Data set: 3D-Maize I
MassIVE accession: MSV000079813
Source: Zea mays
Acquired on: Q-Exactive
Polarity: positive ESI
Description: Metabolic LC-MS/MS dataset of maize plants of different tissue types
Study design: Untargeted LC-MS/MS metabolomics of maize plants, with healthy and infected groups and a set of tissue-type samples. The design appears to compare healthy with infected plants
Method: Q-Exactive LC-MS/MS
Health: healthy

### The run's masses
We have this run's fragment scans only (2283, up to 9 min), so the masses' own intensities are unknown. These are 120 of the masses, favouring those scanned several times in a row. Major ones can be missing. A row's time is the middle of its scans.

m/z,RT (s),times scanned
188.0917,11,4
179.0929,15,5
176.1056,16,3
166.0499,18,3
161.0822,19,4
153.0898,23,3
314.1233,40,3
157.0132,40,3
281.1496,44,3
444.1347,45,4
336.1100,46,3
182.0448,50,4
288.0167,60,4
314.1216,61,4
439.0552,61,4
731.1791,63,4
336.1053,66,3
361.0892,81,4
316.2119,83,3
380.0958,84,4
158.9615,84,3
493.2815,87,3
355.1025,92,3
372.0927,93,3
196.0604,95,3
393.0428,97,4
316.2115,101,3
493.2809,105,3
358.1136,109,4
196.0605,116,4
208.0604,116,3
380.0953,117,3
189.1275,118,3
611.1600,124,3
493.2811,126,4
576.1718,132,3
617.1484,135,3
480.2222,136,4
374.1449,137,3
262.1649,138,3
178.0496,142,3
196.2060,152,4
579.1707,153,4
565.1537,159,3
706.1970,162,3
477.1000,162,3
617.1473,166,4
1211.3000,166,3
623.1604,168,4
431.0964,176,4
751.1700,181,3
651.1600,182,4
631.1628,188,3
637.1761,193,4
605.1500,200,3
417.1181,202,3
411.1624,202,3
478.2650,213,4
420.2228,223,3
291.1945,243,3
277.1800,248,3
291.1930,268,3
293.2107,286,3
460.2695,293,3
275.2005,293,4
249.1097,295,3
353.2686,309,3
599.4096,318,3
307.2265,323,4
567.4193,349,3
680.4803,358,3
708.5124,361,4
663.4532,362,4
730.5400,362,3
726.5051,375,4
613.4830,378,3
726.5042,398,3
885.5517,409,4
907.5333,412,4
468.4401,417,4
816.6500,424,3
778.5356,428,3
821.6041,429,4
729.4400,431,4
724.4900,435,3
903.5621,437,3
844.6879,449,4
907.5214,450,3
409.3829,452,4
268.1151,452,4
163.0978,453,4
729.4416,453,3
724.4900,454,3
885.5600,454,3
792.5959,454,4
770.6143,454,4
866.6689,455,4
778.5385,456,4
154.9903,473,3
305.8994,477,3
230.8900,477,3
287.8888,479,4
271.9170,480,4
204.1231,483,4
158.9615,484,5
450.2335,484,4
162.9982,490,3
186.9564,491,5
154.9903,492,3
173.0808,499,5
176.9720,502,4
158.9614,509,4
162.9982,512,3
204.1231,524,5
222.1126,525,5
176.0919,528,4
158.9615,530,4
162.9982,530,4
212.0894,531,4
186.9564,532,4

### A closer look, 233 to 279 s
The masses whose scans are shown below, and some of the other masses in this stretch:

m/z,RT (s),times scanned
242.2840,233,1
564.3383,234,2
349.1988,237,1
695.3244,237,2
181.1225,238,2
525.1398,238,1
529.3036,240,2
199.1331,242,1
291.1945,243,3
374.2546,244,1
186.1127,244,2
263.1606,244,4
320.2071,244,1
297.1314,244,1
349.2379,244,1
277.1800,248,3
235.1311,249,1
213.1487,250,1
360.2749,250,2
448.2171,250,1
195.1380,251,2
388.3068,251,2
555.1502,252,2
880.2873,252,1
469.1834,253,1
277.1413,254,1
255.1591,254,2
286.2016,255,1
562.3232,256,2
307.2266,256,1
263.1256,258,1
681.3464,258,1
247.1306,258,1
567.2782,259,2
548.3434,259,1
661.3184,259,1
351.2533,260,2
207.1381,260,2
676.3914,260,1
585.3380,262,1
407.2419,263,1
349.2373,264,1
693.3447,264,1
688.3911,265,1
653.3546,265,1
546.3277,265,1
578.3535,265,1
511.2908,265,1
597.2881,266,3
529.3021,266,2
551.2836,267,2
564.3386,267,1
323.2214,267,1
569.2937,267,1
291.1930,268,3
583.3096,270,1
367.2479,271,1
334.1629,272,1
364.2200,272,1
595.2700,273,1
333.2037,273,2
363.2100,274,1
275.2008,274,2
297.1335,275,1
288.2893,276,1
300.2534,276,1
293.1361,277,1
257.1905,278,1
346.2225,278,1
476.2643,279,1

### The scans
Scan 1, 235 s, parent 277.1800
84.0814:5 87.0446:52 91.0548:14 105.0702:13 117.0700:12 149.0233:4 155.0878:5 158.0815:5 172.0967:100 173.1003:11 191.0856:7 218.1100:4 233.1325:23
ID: Tentative composition C17H25O3+. This spectrum alone may not be enough to confirm it. Some main peaks are unassigned, so the spectrum may be mixed.

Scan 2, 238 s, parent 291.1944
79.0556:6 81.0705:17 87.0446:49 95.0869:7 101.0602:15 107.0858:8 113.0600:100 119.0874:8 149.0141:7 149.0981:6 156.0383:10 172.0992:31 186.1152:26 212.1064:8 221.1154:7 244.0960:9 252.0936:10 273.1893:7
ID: Tentative composition C18H27O3+. A better scan would help confirm this.
Assigned peaks: 81.0705 = C6H9+ | 87.0446 = C4H7O2+ | 101.0602 = C5H9O2+ | 107.0858 = C8H11+ | 113.0600 = C6H9O2+

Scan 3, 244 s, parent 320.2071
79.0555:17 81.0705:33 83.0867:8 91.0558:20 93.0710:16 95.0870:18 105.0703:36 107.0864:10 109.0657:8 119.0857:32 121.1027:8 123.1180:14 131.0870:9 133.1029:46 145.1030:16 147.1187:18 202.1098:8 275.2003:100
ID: Tentative composition C15H30NO6+. This spectrum alone may not be enough to confirm it. Some main peaks are unassigned, so the spectrum may be mixed.

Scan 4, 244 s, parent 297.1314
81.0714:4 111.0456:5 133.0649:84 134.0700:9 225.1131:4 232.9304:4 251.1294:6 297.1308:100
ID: Tentative formulas, best first: C19H21OS+, score 0.11.

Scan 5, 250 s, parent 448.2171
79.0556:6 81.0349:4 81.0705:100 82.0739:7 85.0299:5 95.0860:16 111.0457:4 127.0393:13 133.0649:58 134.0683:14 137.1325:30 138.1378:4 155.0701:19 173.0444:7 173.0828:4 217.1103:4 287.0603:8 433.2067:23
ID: Ion C20H34NO10+, likely [M+NH4]+ of C20H30O10; structure open.
Assigned peaks: 81.0705 = C6H9+ | 95.0860 = C7H11+ | 127.0393 = C6H7O3+ | 133.0649 = C9H9O+ | 137.1325 = C10H17+ | 155.0701 = C8H11O3+ | 173.0444 = C7H9O5+

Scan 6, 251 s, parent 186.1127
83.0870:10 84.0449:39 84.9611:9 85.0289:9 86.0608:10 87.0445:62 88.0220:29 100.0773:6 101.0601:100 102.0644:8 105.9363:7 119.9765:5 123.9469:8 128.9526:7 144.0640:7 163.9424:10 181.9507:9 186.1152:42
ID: Tentative composition C9H16NO3+.
Assigned peaks: 84.0449 = C4H6NO+ | 85.0289 = C4H5O2+ | 86.0608 = C4H8NO+ | 87.0445 = C4H7O2+ (loss of C5H9NO) | 101.0601 = C5H9O2+ (loss of C4H7NO) | 186.1152 = C9H16NO3+ (precursor)

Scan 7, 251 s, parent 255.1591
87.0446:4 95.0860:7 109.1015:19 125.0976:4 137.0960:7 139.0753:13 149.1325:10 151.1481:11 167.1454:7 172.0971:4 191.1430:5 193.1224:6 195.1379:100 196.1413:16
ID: Ion C14H23O4+, likely [M+H]+ of C14H22O4; structure open.
Assigned peaks: 87.0446 = C4H7O2+ | 95.0860 = C7H11+ | 109.1015 = C8H13+ | 137.0960 = C9H13O+ | 139.0753 = C8H11O2+ | 149.1325 = C11H17+ | 151.1481 = C11H19+ | 191.1430 = C13H19O+ (loss of CH2O2 + H2O) | 193.1224 = C12H17O2+ (loss of C2H6O2) | 195.1379 = C12H19O2+ (loss of C2H4O2)

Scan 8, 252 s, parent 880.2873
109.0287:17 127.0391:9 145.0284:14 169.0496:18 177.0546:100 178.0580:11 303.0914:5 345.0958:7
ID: Tentatively COc1cc(C=CC(=O)OCC2OC(COC(C)=O)(OC3OC(COC(C)=O)C(O)C(OC(C)=O)C3OC(C)=O)C(OC(=O)C=Cc3ccc(O)c(OC)c3)C2O)ccc1O or a related isomer (C40H46O21, [M+NH4]+). Likely class: Carboxylic acids and derivatives.
Assigned peaks: 109.0287 = C6H5O2+ | 127.0391 = C6H7O3+ | 145.0284 = C9H5O2+ | 169.0496 = C8H9O4+ | 177.0546 = C10H9O3+

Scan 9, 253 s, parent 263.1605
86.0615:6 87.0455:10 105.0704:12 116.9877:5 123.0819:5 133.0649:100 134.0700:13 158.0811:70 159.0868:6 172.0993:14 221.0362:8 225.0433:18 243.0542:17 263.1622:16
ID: Tentative composition C11H23N2O5+. A better scan would help confirm this.
Assigned peaks: 105.0704 = C8H9+ | 133.0649 = C9H9O+ | 158.0811 = C7H12NO3+ | 172.0993 = C11H12N2+• | 263.1622 = C11H23N2O5+ (precursor)

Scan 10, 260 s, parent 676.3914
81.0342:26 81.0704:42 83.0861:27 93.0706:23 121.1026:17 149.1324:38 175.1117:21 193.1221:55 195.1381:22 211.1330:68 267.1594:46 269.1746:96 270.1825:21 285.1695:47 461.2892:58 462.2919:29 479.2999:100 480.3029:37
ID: A weak lead: MGDG 24:4;O3, C33H54O13, [M+NH4]+.
Assigned peaks: 81.0342 = C5H5O+ | 81.0704 = C6H9+ | 83.0861 = C6H11+ | 93.0706 = C7H9+ | 149.1324 = C11H17+ | 175.1117 = C12H15O+ | 193.1221 = C12H17O2+ | 195.1381 = C12H19O2+ | 211.1330 = C12H19O3+ | 267.1594 = C15H23O4+ | 269.1746 = C15H25O4+ | 285.1695 = C15H25O5+ | 479.2999 = C27H43O7+

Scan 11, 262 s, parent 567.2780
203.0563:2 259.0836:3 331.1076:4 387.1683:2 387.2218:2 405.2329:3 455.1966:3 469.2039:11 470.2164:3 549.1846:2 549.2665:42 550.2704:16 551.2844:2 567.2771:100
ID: Ion C27H44NaO11+, likely [M+Na]+ of C27H44O11; structure open.
Assigned peaks: 203.0563 = C8H11O6+ | 387.2218 = C16H35O10+ | 469.2039 = C21H34NaO10+ (loss of C6H10O) | 549.2665 = C27H42NaO10+ (loss of H2O) | 567.2771 = C27H44NaO11+ (precursor)

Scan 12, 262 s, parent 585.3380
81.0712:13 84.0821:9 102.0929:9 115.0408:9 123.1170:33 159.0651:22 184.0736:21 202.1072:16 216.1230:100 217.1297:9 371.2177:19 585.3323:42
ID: Tentative composition C29H49N2O10+.
Assigned peaks: 123.1170 = C9H15+ | 159.0651 = C7H11O4+ | 202.1072 = C9H16NO4+ | 216.1230 = C10H18NO4+ | 371.2177 = C18H31N2O6+

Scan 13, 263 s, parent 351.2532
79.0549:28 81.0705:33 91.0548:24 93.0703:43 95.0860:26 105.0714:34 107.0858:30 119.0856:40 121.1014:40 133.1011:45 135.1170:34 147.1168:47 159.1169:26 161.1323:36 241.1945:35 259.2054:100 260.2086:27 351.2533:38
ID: Ion C21H35O4+, likely [M+H]+ of C21H34O4; structure open.
Assigned peaks: 79.0549 = C6H7+ | 81.0705 = C6H9+ | 91.0548 = C7H7+ | 93.0703 = C7H9+ | 95.0860 = C7H11+ | 107.0858 = C8H11+ | 119.0856 = C9H11+ | 133.1011 = C10H13+ | 135.1170 = C10H15+ | 147.1168 = C11H15+ | 159.1169 = C12H15+ | 161.1323 = C12H17+ | 259.2054 = C18H27O+ (loss of C3H8O3) | 351.2533 = C21H35O4+ (precursor)

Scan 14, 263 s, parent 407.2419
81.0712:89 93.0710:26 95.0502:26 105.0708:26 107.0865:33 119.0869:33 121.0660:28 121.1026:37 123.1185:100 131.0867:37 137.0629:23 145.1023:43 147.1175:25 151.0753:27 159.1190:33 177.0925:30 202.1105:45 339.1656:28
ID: Tentative composition C23H35O6+. A better scan would help confirm this.

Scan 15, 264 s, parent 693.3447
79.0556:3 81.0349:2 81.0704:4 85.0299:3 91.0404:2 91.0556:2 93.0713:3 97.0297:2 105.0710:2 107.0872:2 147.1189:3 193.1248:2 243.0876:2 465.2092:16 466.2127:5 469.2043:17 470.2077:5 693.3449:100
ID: Ion C34H54NaO13+, likely [M+Na]+ of C34H54O13; structure open. Another ion of the same compound would help confirm this.
Assigned peaks: 81.0704 = C6H9+ | 105.0710 = C8H9+ | 243.0876 = C11H15O6+ | 465.2092 = C22H34NaO9+ | 469.2043 = C21H34NaO10+ | 693.3449 = C34H54NaO13+ (precursor)

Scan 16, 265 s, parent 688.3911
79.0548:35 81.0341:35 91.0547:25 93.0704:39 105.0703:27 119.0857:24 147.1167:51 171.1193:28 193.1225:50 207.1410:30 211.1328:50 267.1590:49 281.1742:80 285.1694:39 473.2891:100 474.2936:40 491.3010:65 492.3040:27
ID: Comes out with scan 15, and the two masses fit one molecule, C34H54O13, as [M+Na]+ there and [M+NH4]+ here. So this ion is probably C34H58NO13+.
Assigned peaks: 79.0548 = C6H7+ | 81.0341 = C5H5O+ | 91.0547 = C7H7+ | 93.0704 = C7H9+ | 105.0703 = C8H9+ | 119.0857 = C9H11+ | 147.1167 = C11H15+ | 193.1225 = C12H17O2+ | 211.1328 = C12H19O3+ | 267.1590 = C15H23O4+ | 281.1742 = C16H25O4+ | 285.1694 = C15H25O5+ | 491.3010 = C28H43O7+

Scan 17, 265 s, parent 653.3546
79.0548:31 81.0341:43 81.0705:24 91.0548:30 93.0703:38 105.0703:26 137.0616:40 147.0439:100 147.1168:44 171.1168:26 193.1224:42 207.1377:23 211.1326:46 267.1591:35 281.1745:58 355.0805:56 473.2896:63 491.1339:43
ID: Tentative composition C34H53O12+.
Assigned peaks: 79.0548 = C6H7+ | 81.0341 = C5H5O+ | 81.0705 = C6H9+ | 91.0548 = C7H7+ | 93.0703 = C7H9+ | 105.0703 = C8H9+ | 147.0439 = C9H7O2+ | 147.1168 = C11H15+ | 171.1168 = C13H15+ | 193.1224 = C12H17O2+ | 207.1377 = C13H19O2+ | 211.1326 = C12H19O3+ | 267.1591 = C15H23O4+ | 281.1745 = C16H25O4+ | 473.2896 = C28H41O6+

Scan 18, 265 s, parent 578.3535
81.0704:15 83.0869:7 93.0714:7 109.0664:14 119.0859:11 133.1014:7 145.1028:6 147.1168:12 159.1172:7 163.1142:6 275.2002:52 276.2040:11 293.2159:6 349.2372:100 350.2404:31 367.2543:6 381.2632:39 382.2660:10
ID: Ion C28H52NO11+, likely [M+NH4]+ of C28H48O11; structure open.

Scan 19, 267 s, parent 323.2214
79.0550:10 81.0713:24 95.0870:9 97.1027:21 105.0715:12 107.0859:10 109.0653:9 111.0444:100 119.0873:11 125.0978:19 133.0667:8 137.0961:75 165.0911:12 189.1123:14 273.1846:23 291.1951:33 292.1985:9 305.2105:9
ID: A weak lead: FA 18:4;O2 methyl ester, C19H30O4, [M+H]+.
Assigned peaks: 79.0550 = C6H7+ | 107.0859 = C8H11+ | 109.0653 = C7H9O+ | 111.0444 = C6H7O2+ | 137.0961 = C9H13O+ | 165.0911 = C10H13O2+ | 189.1123 = C9H17O4+ | 273.1846 = C18H25O2+ | 291.1951 = C18H27O3+ (loss of CH4O) | 305.2105 = C19H29O3+ (loss of H2O)

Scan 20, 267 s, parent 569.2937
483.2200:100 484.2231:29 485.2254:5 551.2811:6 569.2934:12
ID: Ion C27H46NaO11+, likely [M+Na]+ of C27H46O11; structure open. Another ion of the same compound would help confirm this.
Assigned peaks: 483.2200 = C22H36NaO10+ (loss of C5H10O) | 569.2934 = C27H46NaO11+ (precursor)

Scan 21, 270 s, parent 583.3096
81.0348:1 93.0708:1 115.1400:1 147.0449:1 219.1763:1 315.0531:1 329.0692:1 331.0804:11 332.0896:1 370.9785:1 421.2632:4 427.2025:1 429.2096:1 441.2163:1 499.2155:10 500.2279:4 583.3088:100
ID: Elutes with scan 18, and together they fit one molecule, C28H48O11, as [M+NH4]+ there and [M+Na]+ here. That would make the ion C28H48NaO11+.

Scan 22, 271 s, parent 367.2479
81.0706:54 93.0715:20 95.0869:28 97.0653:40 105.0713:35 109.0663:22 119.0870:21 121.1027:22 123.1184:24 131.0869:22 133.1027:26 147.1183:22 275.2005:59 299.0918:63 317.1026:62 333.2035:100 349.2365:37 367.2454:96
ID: Low-mass fragments fit 97.0653 C6H9O+, 81.0706 C6H9+.

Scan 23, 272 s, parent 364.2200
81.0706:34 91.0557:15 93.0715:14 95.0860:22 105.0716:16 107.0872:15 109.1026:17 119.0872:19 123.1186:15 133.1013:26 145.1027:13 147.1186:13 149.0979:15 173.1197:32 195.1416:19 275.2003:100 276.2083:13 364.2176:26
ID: Low-mass fragments fit 133.1013 C10H13+, 95.0860 C7H11+, 81.0706 C6H9+.

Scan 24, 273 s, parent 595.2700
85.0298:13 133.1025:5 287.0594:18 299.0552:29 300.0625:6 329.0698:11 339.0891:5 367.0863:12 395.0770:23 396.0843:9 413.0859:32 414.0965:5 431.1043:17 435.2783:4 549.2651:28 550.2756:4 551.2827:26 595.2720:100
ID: Neutral losses: CO2 to 551.2827, CH2O2 to 549.2651.

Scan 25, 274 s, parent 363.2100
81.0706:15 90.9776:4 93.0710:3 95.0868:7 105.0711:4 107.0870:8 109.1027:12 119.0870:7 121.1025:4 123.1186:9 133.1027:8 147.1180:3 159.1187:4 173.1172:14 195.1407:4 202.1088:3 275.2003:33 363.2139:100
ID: Low-mass fragments fit 147.1180 C11H15+, 81.0706 C6H9+.

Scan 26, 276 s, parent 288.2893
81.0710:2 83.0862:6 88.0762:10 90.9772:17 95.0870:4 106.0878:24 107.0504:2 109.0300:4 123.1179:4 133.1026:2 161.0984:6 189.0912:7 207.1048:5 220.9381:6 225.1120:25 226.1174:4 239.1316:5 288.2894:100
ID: The ion is C17H38NO2+. A better scan would help confirm this.

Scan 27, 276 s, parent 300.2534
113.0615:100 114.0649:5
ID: Tentative composition C17H34NO3+. This spectrum alone may not be enough to confirm it. Some main peaks are unassigned, so the spectrum may be mixed.

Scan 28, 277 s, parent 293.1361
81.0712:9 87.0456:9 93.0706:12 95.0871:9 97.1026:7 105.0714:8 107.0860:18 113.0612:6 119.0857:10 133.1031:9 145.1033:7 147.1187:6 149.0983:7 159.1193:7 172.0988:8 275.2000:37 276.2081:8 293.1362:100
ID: Tentative composition C14H22NaO5+. Another ion of the same compound would help confirm this.

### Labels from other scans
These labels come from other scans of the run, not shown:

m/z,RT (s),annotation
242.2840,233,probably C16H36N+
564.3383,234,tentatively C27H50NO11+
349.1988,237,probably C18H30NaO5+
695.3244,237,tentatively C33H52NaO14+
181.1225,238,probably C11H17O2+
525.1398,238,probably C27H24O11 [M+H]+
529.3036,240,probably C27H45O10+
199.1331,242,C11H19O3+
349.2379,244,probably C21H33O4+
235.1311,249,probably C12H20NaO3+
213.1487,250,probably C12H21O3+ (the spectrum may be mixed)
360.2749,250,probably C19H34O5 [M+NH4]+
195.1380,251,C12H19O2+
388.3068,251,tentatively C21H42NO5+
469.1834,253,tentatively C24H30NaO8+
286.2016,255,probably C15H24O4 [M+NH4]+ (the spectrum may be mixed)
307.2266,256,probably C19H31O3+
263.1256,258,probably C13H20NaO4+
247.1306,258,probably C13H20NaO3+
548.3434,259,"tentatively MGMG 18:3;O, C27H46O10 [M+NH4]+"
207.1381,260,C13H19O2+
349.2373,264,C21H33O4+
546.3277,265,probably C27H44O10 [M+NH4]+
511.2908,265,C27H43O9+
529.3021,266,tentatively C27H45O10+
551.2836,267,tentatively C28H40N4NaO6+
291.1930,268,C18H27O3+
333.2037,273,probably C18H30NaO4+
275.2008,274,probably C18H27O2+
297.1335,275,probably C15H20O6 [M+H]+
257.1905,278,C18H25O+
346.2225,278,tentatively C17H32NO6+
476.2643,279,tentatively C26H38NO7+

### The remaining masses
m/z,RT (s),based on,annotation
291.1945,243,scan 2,tentatively C18H27O3+
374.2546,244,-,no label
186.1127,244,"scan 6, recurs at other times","tentatively C9H16NO3+ (perhaps background, or a peak's tail)"
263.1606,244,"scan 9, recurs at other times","tentatively C11H23N2O5+ (perhaps background, or a peak's tail)"
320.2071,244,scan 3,tentatively C15H30NO6+ (the spectrum may be mixed)
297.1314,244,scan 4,no label
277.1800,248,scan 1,tentatively C17H25O3+ (the spectrum may be mixed)
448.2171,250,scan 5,probably C20H30O10 [M+NH4]+
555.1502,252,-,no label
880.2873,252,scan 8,"tentatively COc1cc(C=CC(=O)OCC2OC(COC(C)=O)(OC3OC(COC(C)=O)C(O)C(OC(C)=O)C3OC(C)=O)C(OC(=O)C=Cc3ccc(O)c(OC)c3)C2O)ccc1O or an isomer, C40H46O21 [M+NH4]+"
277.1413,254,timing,probably [M+Na]+ of the molecule that gives 255.1591 (C14H22O4)
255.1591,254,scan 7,probably C14H22O4 [M+H]+
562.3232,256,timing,probably [M+NH4]+ of the molecule that gives 567.2782 (C27H44O11)
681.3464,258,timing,probably [M+Na]+ of the molecule that gives 676.3914 (tentatively MGDG 24:4;O3)
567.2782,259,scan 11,probably C27H44O11 [M+Na]+
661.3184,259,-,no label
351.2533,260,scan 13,probably C21H34O4 [M+H]+
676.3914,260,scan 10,"tentatively MGDG 24:4;O3, C33H54O13 [M+NH4]+"
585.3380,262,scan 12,tentatively C29H49N2O10+
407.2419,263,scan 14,tentatively C23H35O6+
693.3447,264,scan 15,probably C34H54O13 [M+Na]+
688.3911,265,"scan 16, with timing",probably [M+NH4]+ of the molecule that gives 693.3447 (C34H54O13)
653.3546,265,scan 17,tentatively C34H53O12+
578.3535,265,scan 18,probably C28H48O11 [M+NH4]+
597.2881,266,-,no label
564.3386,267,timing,probably [M+NH4]+ of the molecule that gives 569.2937 (C27H46O11)
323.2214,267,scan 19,"tentatively FA 18:4;O2 methyl ester, C19H30O4 [M+H]+"
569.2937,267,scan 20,probably C27H46O11 [M+Na]+
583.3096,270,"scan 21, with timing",probably [M+Na]+ of the molecule that gives 578.3535 (C28H48O11)
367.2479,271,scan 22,no label
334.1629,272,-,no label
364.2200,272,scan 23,no label
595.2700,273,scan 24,no label
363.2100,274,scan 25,no label
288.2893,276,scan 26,probably C17H38NO2+
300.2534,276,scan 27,tentatively C17H34NO3+ (the spectrum may be mixed)
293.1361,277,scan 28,tentatively C14H22NaO5+

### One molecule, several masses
- At 254 s, 2 masses probably come from one molecule, C14H22O4: 255.1591 [M+H]+ and 277.1413 [M+Na]+.
- At 259 s, 2 masses probably come from one molecule, C27H44O11: 567.2782 [M+Na]+ and 562.3232 [M+NH4]+.
- At 260 s, 2 masses probably come from one molecule, tentatively MGDG 24:4;O3 (C33H54O13): 676.3914 [M+NH4]+ and 681.3464 [M+Na]+.
- At 264 s, 2 masses probably come from one molecule, C34H54O13: 693.3447 [M+Na]+ and 688.3911 [M+NH4]+.
- At 265 s, 2 masses probably come from one molecule, C28H48O11: 578.3535 [M+NH4]+ and 583.3096 [M+Na]+.
- At 267 s, 2 masses probably come from one molecule, C27H46O11: 569.2937 [M+Na]+ and 564.3386 [M+NH4]+.